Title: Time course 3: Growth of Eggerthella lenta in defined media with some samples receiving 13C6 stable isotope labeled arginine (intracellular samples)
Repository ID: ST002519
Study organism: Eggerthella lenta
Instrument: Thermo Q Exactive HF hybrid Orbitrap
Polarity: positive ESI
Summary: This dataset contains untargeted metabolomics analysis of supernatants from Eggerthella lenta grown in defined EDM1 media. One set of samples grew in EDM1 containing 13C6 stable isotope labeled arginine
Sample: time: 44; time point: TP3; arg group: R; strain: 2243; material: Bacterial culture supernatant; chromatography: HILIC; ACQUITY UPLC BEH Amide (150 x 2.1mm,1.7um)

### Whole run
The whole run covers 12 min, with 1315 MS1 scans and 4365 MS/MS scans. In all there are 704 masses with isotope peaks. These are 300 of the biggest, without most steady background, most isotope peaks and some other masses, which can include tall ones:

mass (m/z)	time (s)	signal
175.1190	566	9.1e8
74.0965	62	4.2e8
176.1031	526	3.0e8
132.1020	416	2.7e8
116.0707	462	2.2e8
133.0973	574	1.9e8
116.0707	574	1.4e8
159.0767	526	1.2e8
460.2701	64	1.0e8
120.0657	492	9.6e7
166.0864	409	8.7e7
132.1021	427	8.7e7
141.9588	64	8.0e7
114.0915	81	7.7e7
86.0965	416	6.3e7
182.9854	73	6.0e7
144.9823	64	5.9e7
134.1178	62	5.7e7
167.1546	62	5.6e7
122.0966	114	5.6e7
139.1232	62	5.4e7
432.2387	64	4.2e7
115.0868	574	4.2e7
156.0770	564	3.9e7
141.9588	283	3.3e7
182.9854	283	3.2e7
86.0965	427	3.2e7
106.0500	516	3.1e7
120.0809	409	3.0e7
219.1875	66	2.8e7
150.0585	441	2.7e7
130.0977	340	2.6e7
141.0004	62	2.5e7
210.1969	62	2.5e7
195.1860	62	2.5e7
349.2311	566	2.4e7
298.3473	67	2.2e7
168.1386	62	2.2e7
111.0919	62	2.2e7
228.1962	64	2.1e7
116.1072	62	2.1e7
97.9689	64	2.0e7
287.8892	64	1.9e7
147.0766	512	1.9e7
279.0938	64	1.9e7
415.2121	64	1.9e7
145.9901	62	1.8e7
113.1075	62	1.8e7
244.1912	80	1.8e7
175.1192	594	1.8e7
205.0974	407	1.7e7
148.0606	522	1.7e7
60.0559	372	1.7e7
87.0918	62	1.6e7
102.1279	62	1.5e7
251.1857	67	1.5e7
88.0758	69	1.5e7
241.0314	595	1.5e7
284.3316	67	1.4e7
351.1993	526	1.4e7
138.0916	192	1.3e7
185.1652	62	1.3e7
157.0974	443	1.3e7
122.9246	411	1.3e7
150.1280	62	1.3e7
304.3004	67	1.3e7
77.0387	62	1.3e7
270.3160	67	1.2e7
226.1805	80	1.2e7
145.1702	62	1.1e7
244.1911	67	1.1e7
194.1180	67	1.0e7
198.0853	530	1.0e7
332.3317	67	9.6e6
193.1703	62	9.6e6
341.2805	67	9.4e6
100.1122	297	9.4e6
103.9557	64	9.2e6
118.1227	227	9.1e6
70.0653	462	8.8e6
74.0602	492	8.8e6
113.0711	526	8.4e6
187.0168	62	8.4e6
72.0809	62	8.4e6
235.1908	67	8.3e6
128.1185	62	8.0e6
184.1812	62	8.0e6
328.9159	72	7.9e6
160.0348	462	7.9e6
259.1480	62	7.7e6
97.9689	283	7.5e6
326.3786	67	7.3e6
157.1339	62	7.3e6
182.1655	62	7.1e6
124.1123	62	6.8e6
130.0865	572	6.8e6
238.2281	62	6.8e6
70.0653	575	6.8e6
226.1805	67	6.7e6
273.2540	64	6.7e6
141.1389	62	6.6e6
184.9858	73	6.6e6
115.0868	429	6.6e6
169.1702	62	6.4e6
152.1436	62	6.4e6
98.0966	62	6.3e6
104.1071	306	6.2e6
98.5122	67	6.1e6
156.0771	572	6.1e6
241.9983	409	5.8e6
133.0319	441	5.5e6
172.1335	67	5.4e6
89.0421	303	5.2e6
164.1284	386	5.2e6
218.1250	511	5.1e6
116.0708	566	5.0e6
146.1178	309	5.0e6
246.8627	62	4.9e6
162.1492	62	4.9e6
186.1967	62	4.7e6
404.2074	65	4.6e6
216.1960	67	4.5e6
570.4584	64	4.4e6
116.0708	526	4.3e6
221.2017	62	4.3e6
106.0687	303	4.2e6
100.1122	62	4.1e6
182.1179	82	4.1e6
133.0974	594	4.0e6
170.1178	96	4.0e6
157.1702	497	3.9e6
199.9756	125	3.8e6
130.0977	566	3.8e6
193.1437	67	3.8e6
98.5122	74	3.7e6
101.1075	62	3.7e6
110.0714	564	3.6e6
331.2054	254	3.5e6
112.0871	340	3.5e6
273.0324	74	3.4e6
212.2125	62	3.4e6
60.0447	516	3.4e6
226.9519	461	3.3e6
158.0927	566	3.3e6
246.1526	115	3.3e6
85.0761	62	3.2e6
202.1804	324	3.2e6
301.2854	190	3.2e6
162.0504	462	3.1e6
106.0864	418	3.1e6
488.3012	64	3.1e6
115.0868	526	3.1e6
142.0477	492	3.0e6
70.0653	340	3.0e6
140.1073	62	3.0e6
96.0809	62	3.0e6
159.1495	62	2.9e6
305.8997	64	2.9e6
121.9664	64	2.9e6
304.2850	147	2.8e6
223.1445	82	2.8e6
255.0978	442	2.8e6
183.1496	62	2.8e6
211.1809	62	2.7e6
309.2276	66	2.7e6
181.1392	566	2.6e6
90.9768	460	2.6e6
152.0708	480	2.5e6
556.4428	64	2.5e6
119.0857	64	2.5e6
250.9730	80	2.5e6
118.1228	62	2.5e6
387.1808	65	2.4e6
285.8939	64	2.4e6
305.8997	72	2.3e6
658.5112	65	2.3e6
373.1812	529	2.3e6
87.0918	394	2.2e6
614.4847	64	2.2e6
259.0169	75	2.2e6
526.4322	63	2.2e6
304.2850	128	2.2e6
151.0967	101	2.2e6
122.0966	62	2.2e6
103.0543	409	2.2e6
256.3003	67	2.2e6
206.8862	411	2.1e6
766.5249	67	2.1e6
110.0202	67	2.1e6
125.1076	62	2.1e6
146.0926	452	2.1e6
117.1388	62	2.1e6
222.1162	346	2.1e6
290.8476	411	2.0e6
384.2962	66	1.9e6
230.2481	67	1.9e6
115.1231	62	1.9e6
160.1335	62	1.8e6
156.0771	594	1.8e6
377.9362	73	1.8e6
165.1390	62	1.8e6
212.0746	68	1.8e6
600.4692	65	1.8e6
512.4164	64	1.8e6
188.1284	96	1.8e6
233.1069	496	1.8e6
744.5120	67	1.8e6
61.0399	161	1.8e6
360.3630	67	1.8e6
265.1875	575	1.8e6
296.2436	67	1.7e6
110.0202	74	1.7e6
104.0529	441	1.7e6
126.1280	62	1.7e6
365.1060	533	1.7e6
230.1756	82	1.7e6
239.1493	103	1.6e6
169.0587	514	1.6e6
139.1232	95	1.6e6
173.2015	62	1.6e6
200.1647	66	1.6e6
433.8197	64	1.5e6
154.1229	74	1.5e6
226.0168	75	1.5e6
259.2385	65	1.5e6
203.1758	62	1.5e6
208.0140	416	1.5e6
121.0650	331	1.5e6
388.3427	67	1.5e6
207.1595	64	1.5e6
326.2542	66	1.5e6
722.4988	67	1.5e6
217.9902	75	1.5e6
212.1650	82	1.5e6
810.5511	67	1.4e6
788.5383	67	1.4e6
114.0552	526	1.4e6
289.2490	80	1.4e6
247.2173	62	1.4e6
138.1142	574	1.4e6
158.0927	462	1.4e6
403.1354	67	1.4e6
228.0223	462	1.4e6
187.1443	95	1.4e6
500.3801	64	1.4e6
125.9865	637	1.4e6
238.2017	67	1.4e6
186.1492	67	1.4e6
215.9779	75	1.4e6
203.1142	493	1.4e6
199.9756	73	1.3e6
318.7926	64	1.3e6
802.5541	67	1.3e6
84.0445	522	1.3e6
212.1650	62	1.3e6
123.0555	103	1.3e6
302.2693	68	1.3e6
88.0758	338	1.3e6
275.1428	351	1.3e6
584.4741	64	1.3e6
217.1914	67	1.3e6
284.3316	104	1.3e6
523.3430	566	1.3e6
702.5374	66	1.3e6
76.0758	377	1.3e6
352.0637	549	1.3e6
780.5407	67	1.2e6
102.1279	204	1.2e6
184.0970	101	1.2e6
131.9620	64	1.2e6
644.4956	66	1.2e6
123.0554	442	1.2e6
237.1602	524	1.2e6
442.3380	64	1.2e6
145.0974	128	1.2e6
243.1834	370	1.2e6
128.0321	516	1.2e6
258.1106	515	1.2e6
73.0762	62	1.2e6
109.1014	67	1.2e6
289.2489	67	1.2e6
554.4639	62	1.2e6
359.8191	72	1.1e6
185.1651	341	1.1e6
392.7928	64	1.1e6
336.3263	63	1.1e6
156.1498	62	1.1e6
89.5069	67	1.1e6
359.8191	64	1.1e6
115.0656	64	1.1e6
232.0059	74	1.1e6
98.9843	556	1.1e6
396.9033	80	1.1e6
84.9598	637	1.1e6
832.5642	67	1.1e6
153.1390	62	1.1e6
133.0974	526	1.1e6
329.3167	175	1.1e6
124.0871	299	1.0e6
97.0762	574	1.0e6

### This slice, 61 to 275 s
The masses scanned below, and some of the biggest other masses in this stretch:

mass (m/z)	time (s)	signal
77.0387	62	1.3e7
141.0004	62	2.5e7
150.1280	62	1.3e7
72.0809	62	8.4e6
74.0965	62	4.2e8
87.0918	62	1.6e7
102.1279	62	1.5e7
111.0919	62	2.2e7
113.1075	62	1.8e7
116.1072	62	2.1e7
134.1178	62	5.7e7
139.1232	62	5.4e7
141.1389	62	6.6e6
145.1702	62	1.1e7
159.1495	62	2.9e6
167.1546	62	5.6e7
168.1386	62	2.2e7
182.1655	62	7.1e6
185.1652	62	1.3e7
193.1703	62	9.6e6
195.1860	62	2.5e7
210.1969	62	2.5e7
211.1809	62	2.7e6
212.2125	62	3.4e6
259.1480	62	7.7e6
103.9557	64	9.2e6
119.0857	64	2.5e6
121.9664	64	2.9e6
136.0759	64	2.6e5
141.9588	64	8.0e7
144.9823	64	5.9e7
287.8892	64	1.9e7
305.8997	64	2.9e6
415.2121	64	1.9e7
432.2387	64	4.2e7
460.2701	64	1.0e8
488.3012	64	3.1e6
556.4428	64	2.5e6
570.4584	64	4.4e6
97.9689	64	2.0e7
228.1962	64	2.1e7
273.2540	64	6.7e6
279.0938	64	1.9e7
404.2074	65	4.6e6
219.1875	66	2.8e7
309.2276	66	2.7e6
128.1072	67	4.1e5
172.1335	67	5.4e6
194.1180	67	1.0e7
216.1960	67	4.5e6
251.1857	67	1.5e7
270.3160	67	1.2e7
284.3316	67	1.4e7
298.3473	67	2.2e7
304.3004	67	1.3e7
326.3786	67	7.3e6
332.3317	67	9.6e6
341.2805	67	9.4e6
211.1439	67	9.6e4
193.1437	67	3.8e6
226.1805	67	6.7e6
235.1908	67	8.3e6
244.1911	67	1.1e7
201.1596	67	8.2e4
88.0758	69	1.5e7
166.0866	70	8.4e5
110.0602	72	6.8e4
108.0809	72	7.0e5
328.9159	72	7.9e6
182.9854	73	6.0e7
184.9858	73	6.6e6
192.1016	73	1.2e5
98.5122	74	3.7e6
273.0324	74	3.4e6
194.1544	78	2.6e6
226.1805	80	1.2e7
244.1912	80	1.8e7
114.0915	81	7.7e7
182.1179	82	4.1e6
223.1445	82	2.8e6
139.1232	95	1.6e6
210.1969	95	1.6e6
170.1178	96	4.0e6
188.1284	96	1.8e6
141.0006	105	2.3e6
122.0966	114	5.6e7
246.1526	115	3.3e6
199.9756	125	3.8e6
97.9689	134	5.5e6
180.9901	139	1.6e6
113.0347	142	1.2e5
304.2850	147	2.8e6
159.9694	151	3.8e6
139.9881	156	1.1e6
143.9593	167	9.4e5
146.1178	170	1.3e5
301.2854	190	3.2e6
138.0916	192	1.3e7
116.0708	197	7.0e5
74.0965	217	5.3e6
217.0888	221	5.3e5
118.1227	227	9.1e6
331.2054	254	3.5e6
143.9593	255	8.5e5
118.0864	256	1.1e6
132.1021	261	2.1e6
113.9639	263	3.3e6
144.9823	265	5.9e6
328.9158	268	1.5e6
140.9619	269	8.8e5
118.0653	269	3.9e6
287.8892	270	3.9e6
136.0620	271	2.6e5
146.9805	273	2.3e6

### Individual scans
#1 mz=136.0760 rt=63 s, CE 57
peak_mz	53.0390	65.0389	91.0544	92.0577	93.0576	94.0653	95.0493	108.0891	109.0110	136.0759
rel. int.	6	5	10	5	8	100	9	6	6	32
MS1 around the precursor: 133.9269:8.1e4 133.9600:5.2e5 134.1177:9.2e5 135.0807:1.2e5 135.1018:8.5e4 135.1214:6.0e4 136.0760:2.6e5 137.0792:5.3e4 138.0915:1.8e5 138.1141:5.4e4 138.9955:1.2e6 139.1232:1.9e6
Composition C8H10NO+; not identified further. (p = 1.00).
Fragment ions:
- m/z 53.0390 C4H5+ (C4H5NO lost)
- m/z 65.0389 C5H5+ (C3H5NO lost)
- m/z 91.0544 C7H7+ (CH3NO lost)
- m/z 94.0653 C6H8N+ (C2H2O lost)
- m/z 95.0493 C6H7O+ (C2H3N lost)
- m/z 136.0759 C8H10NO+ precursor

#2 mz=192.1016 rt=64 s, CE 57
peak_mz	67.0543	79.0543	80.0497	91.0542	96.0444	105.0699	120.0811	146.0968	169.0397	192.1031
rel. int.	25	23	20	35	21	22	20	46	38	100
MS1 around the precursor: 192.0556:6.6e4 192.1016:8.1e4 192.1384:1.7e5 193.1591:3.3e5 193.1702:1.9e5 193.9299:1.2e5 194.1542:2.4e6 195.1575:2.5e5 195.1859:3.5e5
Composition C11H14NO2+; not identified further. (p = 0.96).
Fragment ions:
- m/z 67.0543 C5H7+
- m/z 79.0543 C6H7+
- m/z 80.0497 C5H6N+
- m/z 91.0542 C7H7+
- m/z 96.0444 C5H6NO+ (C6H8O lost)
- m/z 105.0699 C8H9+ (C3H5NO2 lost)
- m/z 120.0811 C8H10N+ (C3H4O2 lost)
- m/z 146.0968 C10H12N+ (CH2O2 lost)
- m/z 192.1031 C11H14NO2+ precursor

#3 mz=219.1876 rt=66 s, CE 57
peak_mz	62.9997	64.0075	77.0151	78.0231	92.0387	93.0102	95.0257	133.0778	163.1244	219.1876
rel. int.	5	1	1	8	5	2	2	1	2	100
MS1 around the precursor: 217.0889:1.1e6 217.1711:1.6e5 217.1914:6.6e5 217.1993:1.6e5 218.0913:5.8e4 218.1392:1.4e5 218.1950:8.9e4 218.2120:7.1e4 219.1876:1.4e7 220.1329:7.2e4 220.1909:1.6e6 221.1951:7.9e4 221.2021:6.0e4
[M+H]+ of Tributylphosphine oxide (C12H27OP); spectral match. CCCCP(=O)(CCCC)CCCC.
Fragment ions:
- m/z 62.9997 CH4OP+
- m/z 77.0151 C2H6OP+
- m/z 133.0778 C6H14OP+ (C6H14 lost)
- m/z 163.1244 C8H20OP+ (C4H8 lost)
- m/z 219.1876 C12H28OP+ precursor

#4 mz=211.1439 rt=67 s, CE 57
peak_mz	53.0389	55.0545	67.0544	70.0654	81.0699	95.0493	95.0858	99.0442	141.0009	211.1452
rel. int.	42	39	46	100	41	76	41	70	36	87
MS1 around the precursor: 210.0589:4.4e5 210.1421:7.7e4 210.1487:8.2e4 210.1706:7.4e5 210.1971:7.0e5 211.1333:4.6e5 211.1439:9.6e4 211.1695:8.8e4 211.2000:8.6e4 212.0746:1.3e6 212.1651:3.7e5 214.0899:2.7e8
Likely Cyclo(proline-leucine), CC(C)CC1NC(=O)C2CCCN2C1=O or a close isomer (C11H18N2O2, [M+H]+). (p = 0.72) Likely class: Carboxylic acids and derivatives. A better scan would help confirm this. The spectrum may be mixed.
Fragment ions:
- m/z 53.0389 C4H5+
- m/z 55.0545 C4H7+
- m/z 67.0544 C5H7+
- m/z 70.0654 C4H8N+
- m/z 81.0699 C6H9+
- m/z 95.0493 C6H7O+
- m/z 95.0858 C7H11+
- m/z 99.0442 C5H7O2+
- m/z 211.1452 C11H19N2O2+ precursor

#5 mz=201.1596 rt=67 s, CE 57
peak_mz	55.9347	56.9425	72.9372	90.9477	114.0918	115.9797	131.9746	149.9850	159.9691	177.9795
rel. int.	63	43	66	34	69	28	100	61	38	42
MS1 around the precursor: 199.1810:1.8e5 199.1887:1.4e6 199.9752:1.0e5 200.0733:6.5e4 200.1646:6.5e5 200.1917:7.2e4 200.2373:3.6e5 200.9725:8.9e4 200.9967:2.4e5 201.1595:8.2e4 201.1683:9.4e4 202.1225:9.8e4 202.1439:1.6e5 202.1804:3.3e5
Small ions: 114.0918 C6H12NO+. Formula: undetermined. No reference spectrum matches. The spectrum may be mixed.

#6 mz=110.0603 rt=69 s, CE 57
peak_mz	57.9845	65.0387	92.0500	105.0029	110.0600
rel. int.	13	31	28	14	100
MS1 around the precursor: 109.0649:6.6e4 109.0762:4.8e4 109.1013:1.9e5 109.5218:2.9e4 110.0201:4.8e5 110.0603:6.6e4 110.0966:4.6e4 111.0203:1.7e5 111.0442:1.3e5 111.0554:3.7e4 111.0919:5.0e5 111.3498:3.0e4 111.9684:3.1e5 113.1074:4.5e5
Likely formula C6H7NO ([M+H]+, ion C6H8NO+). (p = 0.91).
Possible structures for C6H7NO [M+H]+ (probability):
- 2-aminophenol, Nc1ccccc1O, p=0.32
- none of these, p=0.68
Fragment ions:
- m/z 65.0387 C5H5+ (CH3NO lost)
- m/z 92.0500 C6H6N+ (H2O lost)
- m/z 110.0600 C6H8NO+ precursor

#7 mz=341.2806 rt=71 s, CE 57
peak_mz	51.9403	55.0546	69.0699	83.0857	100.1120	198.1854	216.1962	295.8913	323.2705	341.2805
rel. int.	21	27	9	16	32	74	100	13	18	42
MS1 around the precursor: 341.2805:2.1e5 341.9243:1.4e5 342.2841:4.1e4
[M+H]+ of CUDA (internal standard) (C19H36N2O3); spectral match. O=C(O)CCCCCCCCCCCNC(=O)NC1CCCCC1 Branching and double-bond position are not determined by this spectrum. Class: Fatty Acyls.
Fragment ions:
- m/z 55.0546 C4H7+
- m/z 69.0699 C5H9+
- m/z 83.0857 C6H11+
- m/z 100.1120 C6H14N+
- m/z 198.1854 C12H24NO+
- m/z 216.1962 C12H26NO2+
- m/z 323.2705 C19H35N2O2+ (H2O lost)
- m/z 341.2805 C19H37N2O3+ precursor

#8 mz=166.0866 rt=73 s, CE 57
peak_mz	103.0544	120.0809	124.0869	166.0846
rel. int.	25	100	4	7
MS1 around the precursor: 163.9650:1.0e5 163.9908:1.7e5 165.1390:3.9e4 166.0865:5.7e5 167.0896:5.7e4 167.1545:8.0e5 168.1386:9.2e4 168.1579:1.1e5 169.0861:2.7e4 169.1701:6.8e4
Level 2: Phenylalanine | C9H11NO2 | [M+H]+ | NC(Cc1ccccc1)C(=O)O.
Fragment ions:
- m/z 103.0544 C8H7+ (CH5NO2 lost)
- m/z 120.0809 C8H10N+ (CH2O2 lost)
- m/z 166.0846 C9H12NO2+ precursor

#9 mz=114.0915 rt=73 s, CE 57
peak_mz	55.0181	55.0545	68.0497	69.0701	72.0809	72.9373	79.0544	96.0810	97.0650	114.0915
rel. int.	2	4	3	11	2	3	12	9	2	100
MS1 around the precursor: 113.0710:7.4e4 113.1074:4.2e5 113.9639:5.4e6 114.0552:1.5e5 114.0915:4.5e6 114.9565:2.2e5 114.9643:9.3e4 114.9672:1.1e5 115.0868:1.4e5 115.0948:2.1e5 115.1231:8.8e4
Composition C6H12NO+; not identified further. (p = 1.00).
Fragment ions:
- m/z 55.0181 C3H3O+ (C3H9N lost)
- m/z 55.0545 C4H7+ (C2H5NO lost)
- m/z 68.0497 C4H6N+ (C2H6O lost)
- m/z 69.0701 C5H9+ (CH3NO lost)
- m/z 72.0809 C4H10N+ (C2H2O lost)
- m/z 79.0544 C6H7+ (H2O + NH3 lost)
- m/z 96.0810 C6H10N+ (H2O lost)
- m/z 97.0650 C6H9O+ (NH3 lost)
- m/z 114.0915 C6H12NO+ precursor

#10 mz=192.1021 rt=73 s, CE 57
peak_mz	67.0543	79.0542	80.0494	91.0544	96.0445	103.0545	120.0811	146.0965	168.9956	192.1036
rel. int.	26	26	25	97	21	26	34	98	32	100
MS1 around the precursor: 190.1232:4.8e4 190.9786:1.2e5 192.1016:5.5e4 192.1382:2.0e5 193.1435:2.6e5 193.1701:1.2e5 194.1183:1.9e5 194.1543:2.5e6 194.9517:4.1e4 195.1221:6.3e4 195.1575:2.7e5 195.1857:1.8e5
Composition C11H14NO2+; not identified further. (p = 0.99).
Fragment ions:
- m/z 67.0543 C5H7+
- m/z 79.0542 C6H7+
- m/z 80.0494 C5H6N+
- m/z 91.0544 C7H7+
- m/z 96.0445 C5H6NO+ (C6H8O lost)
- m/z 103.0545 C8H7+ (C3H7NO2 lost)
- m/z 120.0811 C8H10N+ (C3H4O2 lost)
- m/z 146.0965 C10H12N+ (CH2O2 lost)
- m/z 192.1036 C11H14NO2+ precursor

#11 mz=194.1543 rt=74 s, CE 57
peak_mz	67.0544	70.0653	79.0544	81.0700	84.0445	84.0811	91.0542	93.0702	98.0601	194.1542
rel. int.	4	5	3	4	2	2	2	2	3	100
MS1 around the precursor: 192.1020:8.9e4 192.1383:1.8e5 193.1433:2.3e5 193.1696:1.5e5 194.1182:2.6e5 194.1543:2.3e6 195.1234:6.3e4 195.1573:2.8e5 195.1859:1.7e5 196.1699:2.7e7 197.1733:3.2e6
Likely formula C12H19NO ([M+H]+, ion C12H20NO+). (p = 0.85).
Possible structures for C12H19NO [M+H]+ (probability):
- 1-azatricyclo[7.3.1.05,13]tridecan-2-one, O=C1CCC2CCCC3CCCN1C32, p=0.15
- 4-methyl-9-azatricyclo[7.3.0.03,5]dodecan-8-one, CC1C2CCC(=O)N3CCCC3CC12, p=0.06
- C=CCC1CCCC(=O)N2CCCC12, p=0.05
- none of these, p=0.74
Fragment ions:
- m/z 67.0544 C5H7+
- m/z 70.0653 C4H8N+
- m/z 79.0544 C6H7+
- m/z 81.0700 C6H9+
- m/z 84.0445 C4H6NO+
- m/z 84.0811 C5H10N+
- m/z 91.0542 C7H7+
- m/z 93.0702 C7H9+
- m/z 98.0601 C5H8NO+ (C7H12 lost)
- m/z 194.1542 C12H20NO+ precursor

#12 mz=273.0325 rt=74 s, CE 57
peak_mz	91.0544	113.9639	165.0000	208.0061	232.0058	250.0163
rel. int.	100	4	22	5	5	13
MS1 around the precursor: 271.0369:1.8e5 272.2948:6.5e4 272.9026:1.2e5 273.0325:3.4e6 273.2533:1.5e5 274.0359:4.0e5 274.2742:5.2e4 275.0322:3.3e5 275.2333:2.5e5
Likely iron adduct ion: FeC12H13N2O2+. (p = 0.80)

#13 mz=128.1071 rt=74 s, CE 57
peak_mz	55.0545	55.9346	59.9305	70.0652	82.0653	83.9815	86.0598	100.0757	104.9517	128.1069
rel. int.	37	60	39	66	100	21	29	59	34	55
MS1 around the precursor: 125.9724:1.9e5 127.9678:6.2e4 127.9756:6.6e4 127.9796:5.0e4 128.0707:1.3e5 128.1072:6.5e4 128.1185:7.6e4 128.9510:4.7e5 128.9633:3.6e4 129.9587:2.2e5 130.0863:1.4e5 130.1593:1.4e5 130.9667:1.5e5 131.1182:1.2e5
Composition C7H14NO+; not identified further. (p = 1.00).
Fragment ions:
- m/z 55.0545 C4H7+ (C3H7NO lost)
- m/z 70.0652 C4H8N+ (C3H6O lost)
- m/z 82.0653 C5H8N+ (C2H6O lost)
- m/z 86.0598 C4H8NO+ (C3H6 lost)
- m/z 100.0757 C5H10NO+ (C2H4 lost)
- m/z 128.1069 C7H14NO+ precursor

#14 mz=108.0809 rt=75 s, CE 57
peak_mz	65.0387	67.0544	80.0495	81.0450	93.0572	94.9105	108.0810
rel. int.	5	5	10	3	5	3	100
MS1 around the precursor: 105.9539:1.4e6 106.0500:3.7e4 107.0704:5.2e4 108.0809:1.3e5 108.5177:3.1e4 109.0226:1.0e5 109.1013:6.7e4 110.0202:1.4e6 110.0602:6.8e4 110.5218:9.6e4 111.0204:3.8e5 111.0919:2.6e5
Composition C7H10N+; not identified further. (p = 1.00). Likely class: Pyridines and derivatives.
Fragment ions:
- m/z 65.0387 C5H5+ (C2H5N lost)
- m/z 67.0544 C5H7+ (C2H3N lost)
- m/z 80.0495 C5H6N+ (C2H4 lost)
- m/z 93.0572 C6H7N+•
- m/z 108.0810 C7H10N+ precursor

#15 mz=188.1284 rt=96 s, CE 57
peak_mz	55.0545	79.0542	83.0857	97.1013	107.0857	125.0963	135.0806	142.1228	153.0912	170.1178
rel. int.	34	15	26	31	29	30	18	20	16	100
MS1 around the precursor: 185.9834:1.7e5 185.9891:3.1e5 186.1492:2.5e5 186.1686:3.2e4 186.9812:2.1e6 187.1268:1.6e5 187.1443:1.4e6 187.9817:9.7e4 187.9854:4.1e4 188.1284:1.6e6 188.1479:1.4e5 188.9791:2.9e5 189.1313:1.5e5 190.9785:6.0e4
[M+H]+ of C9H17NO3; best candidate, uncertain: 9-amino-9-oxononanoic acid, NC(=O)CCCCCCCC(=O)O. (p = 0.50). Likely class: Fatty Acyls.
Possible structures for C9H17NO3 [M+H]+ (probability):
- 9-amino-9-oxononanoic acid, NC(=O)CCCCCCCC(=O)O, p=0.50
- 8-amino-7-oxononanoic acid, CC(N)C(=O)CCCCCC(=O)O, p=0.07
- 8-amino-2-methyl-8-oxooctanoic acid, CC(CCCCCC(N)=O)C(=O)O, p=0.05
- none of these, p=0.38
Fragment ions:
- m/z 55.0545 C4H7+
- m/z 79.0542 C6H7+
- m/z 83.0857 C6H11+
- m/z 97.1013 C7H13+ (C2H5NO3 lost)
- m/z 107.0857 C8H11+
- m/z 125.0963 C8H13O+ (CH5NO2 lost)
- m/z 135.0806 C9H11O+ (2 H2O + NH3 lost)
- m/z 142.1228 C8H16NO+ (CH2O2 lost)
- m/z 153.0912 C9H13O2+ (H2O + NH3 lost)
- m/z 170.1178 C9H16NO2+ (H2O lost)

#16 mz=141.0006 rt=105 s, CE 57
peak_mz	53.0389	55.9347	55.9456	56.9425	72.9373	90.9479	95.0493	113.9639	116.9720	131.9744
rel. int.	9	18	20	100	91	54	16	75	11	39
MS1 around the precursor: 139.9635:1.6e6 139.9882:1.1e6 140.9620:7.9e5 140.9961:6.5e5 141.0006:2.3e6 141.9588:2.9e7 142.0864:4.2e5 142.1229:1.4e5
Likely inorganic or metal-containing ion. (p = 0.80)

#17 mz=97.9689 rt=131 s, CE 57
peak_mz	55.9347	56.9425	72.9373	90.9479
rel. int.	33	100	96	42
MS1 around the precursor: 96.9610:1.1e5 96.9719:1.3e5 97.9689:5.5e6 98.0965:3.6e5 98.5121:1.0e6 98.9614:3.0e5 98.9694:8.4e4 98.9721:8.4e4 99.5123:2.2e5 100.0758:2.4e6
Likely inorganic or metal-containing ion. (p = 0.80)

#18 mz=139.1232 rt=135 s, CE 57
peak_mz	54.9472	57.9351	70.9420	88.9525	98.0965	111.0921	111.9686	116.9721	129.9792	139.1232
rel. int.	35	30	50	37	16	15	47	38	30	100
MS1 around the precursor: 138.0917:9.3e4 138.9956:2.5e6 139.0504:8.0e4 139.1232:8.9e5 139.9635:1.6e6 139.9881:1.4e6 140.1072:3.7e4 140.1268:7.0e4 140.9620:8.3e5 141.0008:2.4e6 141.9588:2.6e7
Ion formula probably C8H15N2+. Some main peaks are unassigned, so the spectrum may be mixed. The spectrum may be mixed.

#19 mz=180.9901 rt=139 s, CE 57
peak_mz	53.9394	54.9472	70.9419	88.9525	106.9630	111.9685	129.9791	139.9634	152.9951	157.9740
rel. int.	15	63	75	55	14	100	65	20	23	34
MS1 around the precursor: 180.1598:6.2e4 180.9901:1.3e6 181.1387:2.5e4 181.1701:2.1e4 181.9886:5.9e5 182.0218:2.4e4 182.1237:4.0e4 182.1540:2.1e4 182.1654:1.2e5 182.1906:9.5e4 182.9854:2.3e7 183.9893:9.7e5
Likely inorganic or metal-containing ion. (p = 0.80)

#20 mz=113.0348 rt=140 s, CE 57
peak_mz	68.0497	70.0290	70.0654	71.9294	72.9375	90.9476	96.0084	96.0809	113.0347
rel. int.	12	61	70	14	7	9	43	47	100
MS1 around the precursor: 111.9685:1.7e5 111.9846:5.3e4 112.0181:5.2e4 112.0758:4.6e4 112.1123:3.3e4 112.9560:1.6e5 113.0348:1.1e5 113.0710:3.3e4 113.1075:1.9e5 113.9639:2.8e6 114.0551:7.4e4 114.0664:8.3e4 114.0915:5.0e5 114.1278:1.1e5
Composition C4H5N2O2+; not identified further. The spectrum may be mixed.

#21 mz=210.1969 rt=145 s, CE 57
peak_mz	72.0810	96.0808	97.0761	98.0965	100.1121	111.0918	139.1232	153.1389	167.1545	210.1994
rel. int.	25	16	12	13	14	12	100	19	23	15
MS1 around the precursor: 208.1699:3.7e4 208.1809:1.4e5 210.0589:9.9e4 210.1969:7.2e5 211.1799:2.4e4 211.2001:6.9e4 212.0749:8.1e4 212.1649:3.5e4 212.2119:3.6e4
Ion formula probably C12H24N3+. (p = 0.69).
Fragment ions:
- m/z 72.0810 C4H10N+
- m/z 96.0808 C6H10N+
- m/z 97.0761 C5H9N2+
- m/z 98.0965 C6H12N+
- m/z 100.1121 C6H14N+
- m/z 111.0918 C6H11N2+ (C6H13N lost)
- m/z 139.1232 C8H15N2+ (C4H9N lost)
- m/z 153.1389 C9H17N2+ (C3H7N lost)
- m/z 167.1545 C10H19N2+ (C2H5N lost)

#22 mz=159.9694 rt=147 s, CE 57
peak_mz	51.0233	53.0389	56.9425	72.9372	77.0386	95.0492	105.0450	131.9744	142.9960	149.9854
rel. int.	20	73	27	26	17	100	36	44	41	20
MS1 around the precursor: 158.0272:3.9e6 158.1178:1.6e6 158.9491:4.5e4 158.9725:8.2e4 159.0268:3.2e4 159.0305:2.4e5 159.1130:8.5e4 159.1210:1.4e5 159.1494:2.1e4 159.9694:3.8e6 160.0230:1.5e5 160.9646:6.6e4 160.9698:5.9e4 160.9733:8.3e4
Mass differences fit CO to 131.9744. Formula: undetermined. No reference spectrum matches.

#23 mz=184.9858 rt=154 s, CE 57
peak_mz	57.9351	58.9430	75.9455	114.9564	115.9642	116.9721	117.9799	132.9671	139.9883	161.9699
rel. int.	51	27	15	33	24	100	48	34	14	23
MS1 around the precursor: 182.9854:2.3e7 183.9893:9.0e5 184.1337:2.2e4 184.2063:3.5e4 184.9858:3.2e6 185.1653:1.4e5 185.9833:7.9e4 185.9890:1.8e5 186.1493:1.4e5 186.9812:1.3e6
Likely inorganic or metal-containing ion. (p = 0.80)

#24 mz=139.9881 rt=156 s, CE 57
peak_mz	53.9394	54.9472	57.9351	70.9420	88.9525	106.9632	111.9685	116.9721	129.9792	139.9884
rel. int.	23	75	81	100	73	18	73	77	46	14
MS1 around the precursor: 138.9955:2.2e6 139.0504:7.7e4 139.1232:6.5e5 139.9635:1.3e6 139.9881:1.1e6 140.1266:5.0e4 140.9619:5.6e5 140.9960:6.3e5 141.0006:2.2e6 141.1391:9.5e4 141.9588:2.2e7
Likely inorganic or metal-containing ion. (p = 0.80) The spectrum may be mixed.

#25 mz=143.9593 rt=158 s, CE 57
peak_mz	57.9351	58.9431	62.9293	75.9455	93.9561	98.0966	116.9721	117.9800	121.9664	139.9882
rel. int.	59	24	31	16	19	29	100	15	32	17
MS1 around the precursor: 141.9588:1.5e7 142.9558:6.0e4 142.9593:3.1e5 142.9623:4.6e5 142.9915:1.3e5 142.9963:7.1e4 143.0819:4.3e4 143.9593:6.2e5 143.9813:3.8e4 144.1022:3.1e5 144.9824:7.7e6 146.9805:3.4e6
Likely inorganic or metal-containing ion. (p = 0.80)

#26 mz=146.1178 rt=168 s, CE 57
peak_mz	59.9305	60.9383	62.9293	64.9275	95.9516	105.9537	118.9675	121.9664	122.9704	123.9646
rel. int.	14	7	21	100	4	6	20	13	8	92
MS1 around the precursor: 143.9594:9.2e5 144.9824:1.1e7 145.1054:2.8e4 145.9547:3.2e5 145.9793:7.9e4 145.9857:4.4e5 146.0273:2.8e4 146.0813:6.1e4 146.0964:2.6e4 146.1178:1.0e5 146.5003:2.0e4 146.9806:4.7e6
Ion formula probably C7H16NO2+. Some main peaks are unassigned, so the spectrum may be mixed. The spectrum may be mixed.

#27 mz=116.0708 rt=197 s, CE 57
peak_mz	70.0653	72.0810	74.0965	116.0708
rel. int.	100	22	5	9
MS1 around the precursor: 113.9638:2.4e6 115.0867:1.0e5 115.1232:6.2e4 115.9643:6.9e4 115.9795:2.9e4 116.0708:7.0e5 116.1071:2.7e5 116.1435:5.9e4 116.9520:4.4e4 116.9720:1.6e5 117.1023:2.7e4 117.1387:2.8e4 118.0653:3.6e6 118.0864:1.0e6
Likely formula C5H9NO2 ([M+H]+, ion C5H10NO2+). (p = 0.81). Likely class: Carboxylic acids and derivatives.
Possible structures for C5H9NO2 [M+H]+ (probability):
- Proline, O=C(O)C1CCCN1, p=0.32
- 3-amino-4,4-dimethyloxetan-2-one, CC1(C)OC(=O)C1N, p=0.03
- none of these, p=0.65
Fragment ions:
- m/z 70.0653 C4H8N+ (CH2O2 lost)
- m/z 72.0810 C4H10N+ (CO2 lost)
- m/z 116.0708 C5H10NO2+ precursor

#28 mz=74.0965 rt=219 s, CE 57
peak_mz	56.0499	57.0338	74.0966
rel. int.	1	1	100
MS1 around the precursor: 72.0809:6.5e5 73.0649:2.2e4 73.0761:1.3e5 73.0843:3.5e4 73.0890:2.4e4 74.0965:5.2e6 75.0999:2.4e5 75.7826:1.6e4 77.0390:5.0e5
Composition C4H12N+; not identified further.

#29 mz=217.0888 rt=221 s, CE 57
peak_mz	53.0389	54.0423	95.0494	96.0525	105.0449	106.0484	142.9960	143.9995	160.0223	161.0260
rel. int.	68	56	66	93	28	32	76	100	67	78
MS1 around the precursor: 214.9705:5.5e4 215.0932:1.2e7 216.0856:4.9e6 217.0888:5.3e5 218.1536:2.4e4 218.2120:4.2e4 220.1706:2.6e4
Likely magnesium adduct ion: MgC4H16N3O4Na+. (p = 0.55)

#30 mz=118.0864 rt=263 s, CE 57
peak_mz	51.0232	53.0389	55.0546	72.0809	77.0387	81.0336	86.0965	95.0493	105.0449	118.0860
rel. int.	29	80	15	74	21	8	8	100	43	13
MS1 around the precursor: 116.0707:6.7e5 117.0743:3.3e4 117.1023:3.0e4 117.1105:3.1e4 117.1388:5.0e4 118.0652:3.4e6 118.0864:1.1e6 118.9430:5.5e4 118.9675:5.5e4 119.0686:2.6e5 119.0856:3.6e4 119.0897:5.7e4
Composition C5H12NO2+; not identified further. (p = 1.00) Likely class: Carboxylic acids and derivatives. The spectrum may be mixed.
Fragment ions:
- m/z 51.0232 C4H3+
- m/z 53.0389 C4H5+
- m/z 55.0546 C4H7+ (CH5NO2 lost)
- m/z 72.0809 C4H10N+ (CH2O2 lost)
- m/z 118.0860 C5H12NO2+ precursor

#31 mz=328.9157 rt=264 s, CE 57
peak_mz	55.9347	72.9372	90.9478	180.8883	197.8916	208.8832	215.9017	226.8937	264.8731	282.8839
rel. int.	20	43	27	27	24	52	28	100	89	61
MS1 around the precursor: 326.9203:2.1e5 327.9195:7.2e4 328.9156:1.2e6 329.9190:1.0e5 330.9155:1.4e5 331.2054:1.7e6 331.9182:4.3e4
Likely inorganic or metal-containing ion. (p = 0.80)

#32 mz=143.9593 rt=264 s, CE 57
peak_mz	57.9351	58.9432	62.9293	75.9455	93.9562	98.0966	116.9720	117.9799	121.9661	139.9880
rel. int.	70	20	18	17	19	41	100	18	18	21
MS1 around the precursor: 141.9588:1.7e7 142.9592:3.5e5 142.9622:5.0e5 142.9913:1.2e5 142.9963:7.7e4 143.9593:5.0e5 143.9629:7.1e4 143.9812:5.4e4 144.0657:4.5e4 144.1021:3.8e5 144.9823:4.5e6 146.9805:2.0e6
Likely inorganic or metal-containing ion. (p = 0.80) The spectrum may be mixed.

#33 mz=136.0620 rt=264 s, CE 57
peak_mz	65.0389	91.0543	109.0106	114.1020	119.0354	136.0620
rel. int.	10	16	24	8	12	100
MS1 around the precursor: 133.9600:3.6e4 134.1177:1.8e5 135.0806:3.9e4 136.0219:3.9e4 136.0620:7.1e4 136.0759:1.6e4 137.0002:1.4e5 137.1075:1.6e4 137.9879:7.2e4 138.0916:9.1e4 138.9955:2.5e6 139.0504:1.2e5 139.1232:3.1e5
Composition C5H6N5+; not identified further.

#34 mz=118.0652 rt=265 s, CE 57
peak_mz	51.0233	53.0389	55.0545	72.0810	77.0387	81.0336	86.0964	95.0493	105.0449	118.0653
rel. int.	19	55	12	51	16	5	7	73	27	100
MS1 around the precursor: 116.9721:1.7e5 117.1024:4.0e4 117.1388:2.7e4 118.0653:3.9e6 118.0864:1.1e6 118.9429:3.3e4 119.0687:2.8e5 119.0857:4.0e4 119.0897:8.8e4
Composition C8H8N+; not identified further.

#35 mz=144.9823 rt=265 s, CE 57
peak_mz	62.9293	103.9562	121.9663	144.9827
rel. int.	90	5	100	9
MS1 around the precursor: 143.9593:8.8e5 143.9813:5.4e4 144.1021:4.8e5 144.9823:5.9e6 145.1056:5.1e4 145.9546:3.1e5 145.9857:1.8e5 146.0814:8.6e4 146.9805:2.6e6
Likely inorganic or metal-containing ion. (p = 0.80)

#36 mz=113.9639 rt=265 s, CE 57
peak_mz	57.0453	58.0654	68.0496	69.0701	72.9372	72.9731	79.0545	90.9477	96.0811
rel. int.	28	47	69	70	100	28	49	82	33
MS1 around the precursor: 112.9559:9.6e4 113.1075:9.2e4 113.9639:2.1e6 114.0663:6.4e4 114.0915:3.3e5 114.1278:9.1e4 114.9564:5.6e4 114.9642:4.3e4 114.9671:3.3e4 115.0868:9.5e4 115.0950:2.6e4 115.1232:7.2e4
Likely iron adduct ion: FeC2H4NO+. (p = 0.97)

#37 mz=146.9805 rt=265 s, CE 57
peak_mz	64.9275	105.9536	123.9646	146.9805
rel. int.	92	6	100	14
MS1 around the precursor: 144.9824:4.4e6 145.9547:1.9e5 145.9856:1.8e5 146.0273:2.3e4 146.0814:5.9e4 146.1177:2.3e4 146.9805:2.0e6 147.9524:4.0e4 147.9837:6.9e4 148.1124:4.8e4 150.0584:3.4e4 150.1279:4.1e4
Likely inorganic or metal-containing ion. (p = 0.80)

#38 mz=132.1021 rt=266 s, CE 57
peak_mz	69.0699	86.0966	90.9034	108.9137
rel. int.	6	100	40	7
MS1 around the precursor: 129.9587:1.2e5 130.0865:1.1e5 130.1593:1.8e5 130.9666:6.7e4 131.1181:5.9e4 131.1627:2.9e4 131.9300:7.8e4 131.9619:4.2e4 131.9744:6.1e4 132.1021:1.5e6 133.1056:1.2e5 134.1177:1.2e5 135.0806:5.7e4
[M+H]+ of C6H13NO2; a weak lead is Leucine, CC(C)CC(N)C(=O)O or something close to it. (p = 0.55).
Fragment ions:
- m/z 69.0699 C5H9+ (CH5NO2 lost)
- m/z 86.0966 C5H12N+ (CH2O2 lost)

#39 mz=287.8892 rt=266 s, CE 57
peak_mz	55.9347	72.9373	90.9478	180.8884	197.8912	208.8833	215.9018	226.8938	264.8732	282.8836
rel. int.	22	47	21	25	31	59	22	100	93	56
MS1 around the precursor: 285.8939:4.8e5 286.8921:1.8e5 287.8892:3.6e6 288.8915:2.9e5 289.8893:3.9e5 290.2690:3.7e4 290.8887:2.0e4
Likely inorganic or metal-containing ion. (p = 0.80)

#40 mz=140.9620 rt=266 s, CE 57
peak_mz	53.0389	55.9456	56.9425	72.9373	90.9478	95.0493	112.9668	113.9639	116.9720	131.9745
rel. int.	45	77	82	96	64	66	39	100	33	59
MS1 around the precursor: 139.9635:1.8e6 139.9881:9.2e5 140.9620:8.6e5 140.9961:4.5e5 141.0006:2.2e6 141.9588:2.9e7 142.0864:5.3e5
Likely inorganic or metal-containing ion. (p = 0.80) The spectrum may be mixed.

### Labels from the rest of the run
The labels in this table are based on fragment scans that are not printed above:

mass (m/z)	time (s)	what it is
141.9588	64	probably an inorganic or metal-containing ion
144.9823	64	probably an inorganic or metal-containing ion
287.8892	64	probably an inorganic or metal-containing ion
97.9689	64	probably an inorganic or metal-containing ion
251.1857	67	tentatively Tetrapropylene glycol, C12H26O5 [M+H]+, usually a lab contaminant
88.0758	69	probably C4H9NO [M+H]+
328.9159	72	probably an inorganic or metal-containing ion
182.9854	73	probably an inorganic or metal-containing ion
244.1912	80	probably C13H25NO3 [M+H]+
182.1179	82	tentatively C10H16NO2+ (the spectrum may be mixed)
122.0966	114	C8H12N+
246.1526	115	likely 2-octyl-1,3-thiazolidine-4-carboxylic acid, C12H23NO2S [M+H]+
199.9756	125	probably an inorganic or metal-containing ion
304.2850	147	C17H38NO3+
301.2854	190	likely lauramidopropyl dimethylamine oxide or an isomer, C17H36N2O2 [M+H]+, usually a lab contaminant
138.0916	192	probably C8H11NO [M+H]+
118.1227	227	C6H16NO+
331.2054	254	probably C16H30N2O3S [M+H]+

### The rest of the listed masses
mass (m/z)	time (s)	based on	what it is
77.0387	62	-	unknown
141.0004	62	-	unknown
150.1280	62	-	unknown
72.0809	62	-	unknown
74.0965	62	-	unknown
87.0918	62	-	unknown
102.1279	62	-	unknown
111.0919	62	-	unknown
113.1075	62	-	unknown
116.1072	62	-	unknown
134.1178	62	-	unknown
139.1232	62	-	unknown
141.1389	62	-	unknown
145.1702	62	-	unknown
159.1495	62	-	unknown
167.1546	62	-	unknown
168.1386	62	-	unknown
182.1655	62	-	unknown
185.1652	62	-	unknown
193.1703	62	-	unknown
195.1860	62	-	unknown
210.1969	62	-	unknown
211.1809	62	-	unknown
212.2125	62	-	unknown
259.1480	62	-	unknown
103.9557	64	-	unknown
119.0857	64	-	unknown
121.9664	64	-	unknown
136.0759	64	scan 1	C8H10NO+
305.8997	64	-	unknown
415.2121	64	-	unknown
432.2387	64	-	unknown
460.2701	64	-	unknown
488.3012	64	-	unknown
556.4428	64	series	probably a PEG-type polymer or detergent, in a series 44.026 Da apart in neutral mass
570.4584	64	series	probably a PEG-type polymer or detergent, in a series 44.026 Da apart in neutral mass
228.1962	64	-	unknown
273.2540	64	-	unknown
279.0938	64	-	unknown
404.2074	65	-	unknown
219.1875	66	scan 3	putatively Tributylphosphine oxide, C12H27OP [M+H]+, usually a lab contaminant
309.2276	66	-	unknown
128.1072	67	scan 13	C7H14NO+
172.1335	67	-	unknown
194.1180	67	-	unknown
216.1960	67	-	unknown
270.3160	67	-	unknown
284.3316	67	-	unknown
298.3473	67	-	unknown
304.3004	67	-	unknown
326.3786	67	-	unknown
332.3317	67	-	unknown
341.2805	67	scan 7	putatively CUDA (internal standard) or an isomer, C19H36N2O3 [M+H]+, often an added standard
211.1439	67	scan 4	likely Cyclo(proline-leucine) or an isomer, C11H18N2O2 [M+H]+ (the spectrum may be mixed)
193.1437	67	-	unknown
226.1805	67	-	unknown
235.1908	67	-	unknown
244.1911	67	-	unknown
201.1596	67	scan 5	unknown
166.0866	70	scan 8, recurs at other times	putatively Phenylalanine, C9H11NO2 [M+H]+ (perhaps background, or a peak's tail)
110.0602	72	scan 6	probably C6H7NO [M+H]+
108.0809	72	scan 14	C7H10N+
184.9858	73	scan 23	probably an inorganic or metal-containing ion
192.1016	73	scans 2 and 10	C11H14NO2+
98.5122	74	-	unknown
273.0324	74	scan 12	probably an iron adduct ion
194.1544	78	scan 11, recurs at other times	probably C12H19NO [M+H]+ (perhaps background, or a peak's tail)
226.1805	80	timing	probably [M+H-H2O]+ of the molecule that gives 244.1912 (C13H25NO3)
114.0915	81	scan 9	C6H12NO+
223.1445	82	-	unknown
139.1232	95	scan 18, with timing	C8H15N2+, probably an in-source fragment of the molecule that gives 210.1969 (tentatively C12H24N3+)
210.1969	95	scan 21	tentatively C12H24N3+
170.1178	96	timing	probably [M+H-H2O]+ of the molecule that gives 188.1284 (tentatively 9-amino-9-oxononanoic acid)
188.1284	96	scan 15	tentatively 9-amino-9-oxononanoic acid, C9H17NO3 [M+H]+
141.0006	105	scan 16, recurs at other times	probably an inorganic or metal-containing ion (perhaps background, or a peak's tail)
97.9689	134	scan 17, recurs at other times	probably an inorganic or metal-containing ion (perhaps background, or a peak's tail)
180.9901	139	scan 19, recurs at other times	probably an inorganic or metal-containing ion (perhaps background, or a peak's tail)
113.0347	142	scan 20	probably C4H5N2O2+ (the spectrum may be mixed)
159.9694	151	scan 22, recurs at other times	unknown (perhaps background, or a peak's tail)
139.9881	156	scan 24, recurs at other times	probably an inorganic or metal-containing ion (perhaps background, or a peak's tail)
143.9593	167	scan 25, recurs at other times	probably an inorganic or metal-containing ion (perhaps background, or a peak's tail)
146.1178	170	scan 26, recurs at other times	tentatively C7H16NO2+ (the spectrum may be mixed) (perhaps background, or a peak's tail)
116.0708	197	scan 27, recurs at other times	probably C5H9NO2 [M+H]+ (perhaps background, or a peak's tail)
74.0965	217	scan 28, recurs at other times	probably C4H12N+ (perhaps background, or a peak's tail)
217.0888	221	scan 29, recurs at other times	probably a magnesium adduct ion (perhaps background, or a peak's tail)
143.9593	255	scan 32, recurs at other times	probably an inorganic or metal-containing ion (perhaps background, or a peak's tail)
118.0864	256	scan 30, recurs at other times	C5H12NO2+ (the spectrum may be mixed) (perhaps background, or a peak's tail)
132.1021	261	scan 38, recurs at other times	tentatively Leucine or an isomer, C6H13NO2 [M+H]+ (perhaps background, or a peak's tail)
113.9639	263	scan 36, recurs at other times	probably an iron adduct ion (perhaps background, or a peak's tail)
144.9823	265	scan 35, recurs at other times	probably an inorganic or metal-containing ion (perhaps background, or a peak's tail)
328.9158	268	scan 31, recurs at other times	probably an inorganic or metal-containing ion (perhaps background, or a peak's tail)
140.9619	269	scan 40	probably an inorganic or metal-containing ion
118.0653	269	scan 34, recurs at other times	probably C8H8N+ (perhaps background, or a peak's tail)
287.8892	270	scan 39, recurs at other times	probably an inorganic or metal-containing ion (perhaps background, or a peak's tail)
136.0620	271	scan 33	probably C5H6N5+
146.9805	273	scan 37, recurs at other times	probably an inorganic or metal-containing ion (perhaps background, or a peak's tail)

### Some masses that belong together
- At 80 s, 2 masses probably come from one molecule, C13H25NO3: 244.1912 [M+H]+ and 226.1805 [M+H-H2O]+.
- At 96 s, 2 masses probably come from one molecule, tentatively 9-amino-9-oxononanoic acid (C9H17NO3): 188.1284 [M+H]+ and 170.1178 [M+H-H2O]+.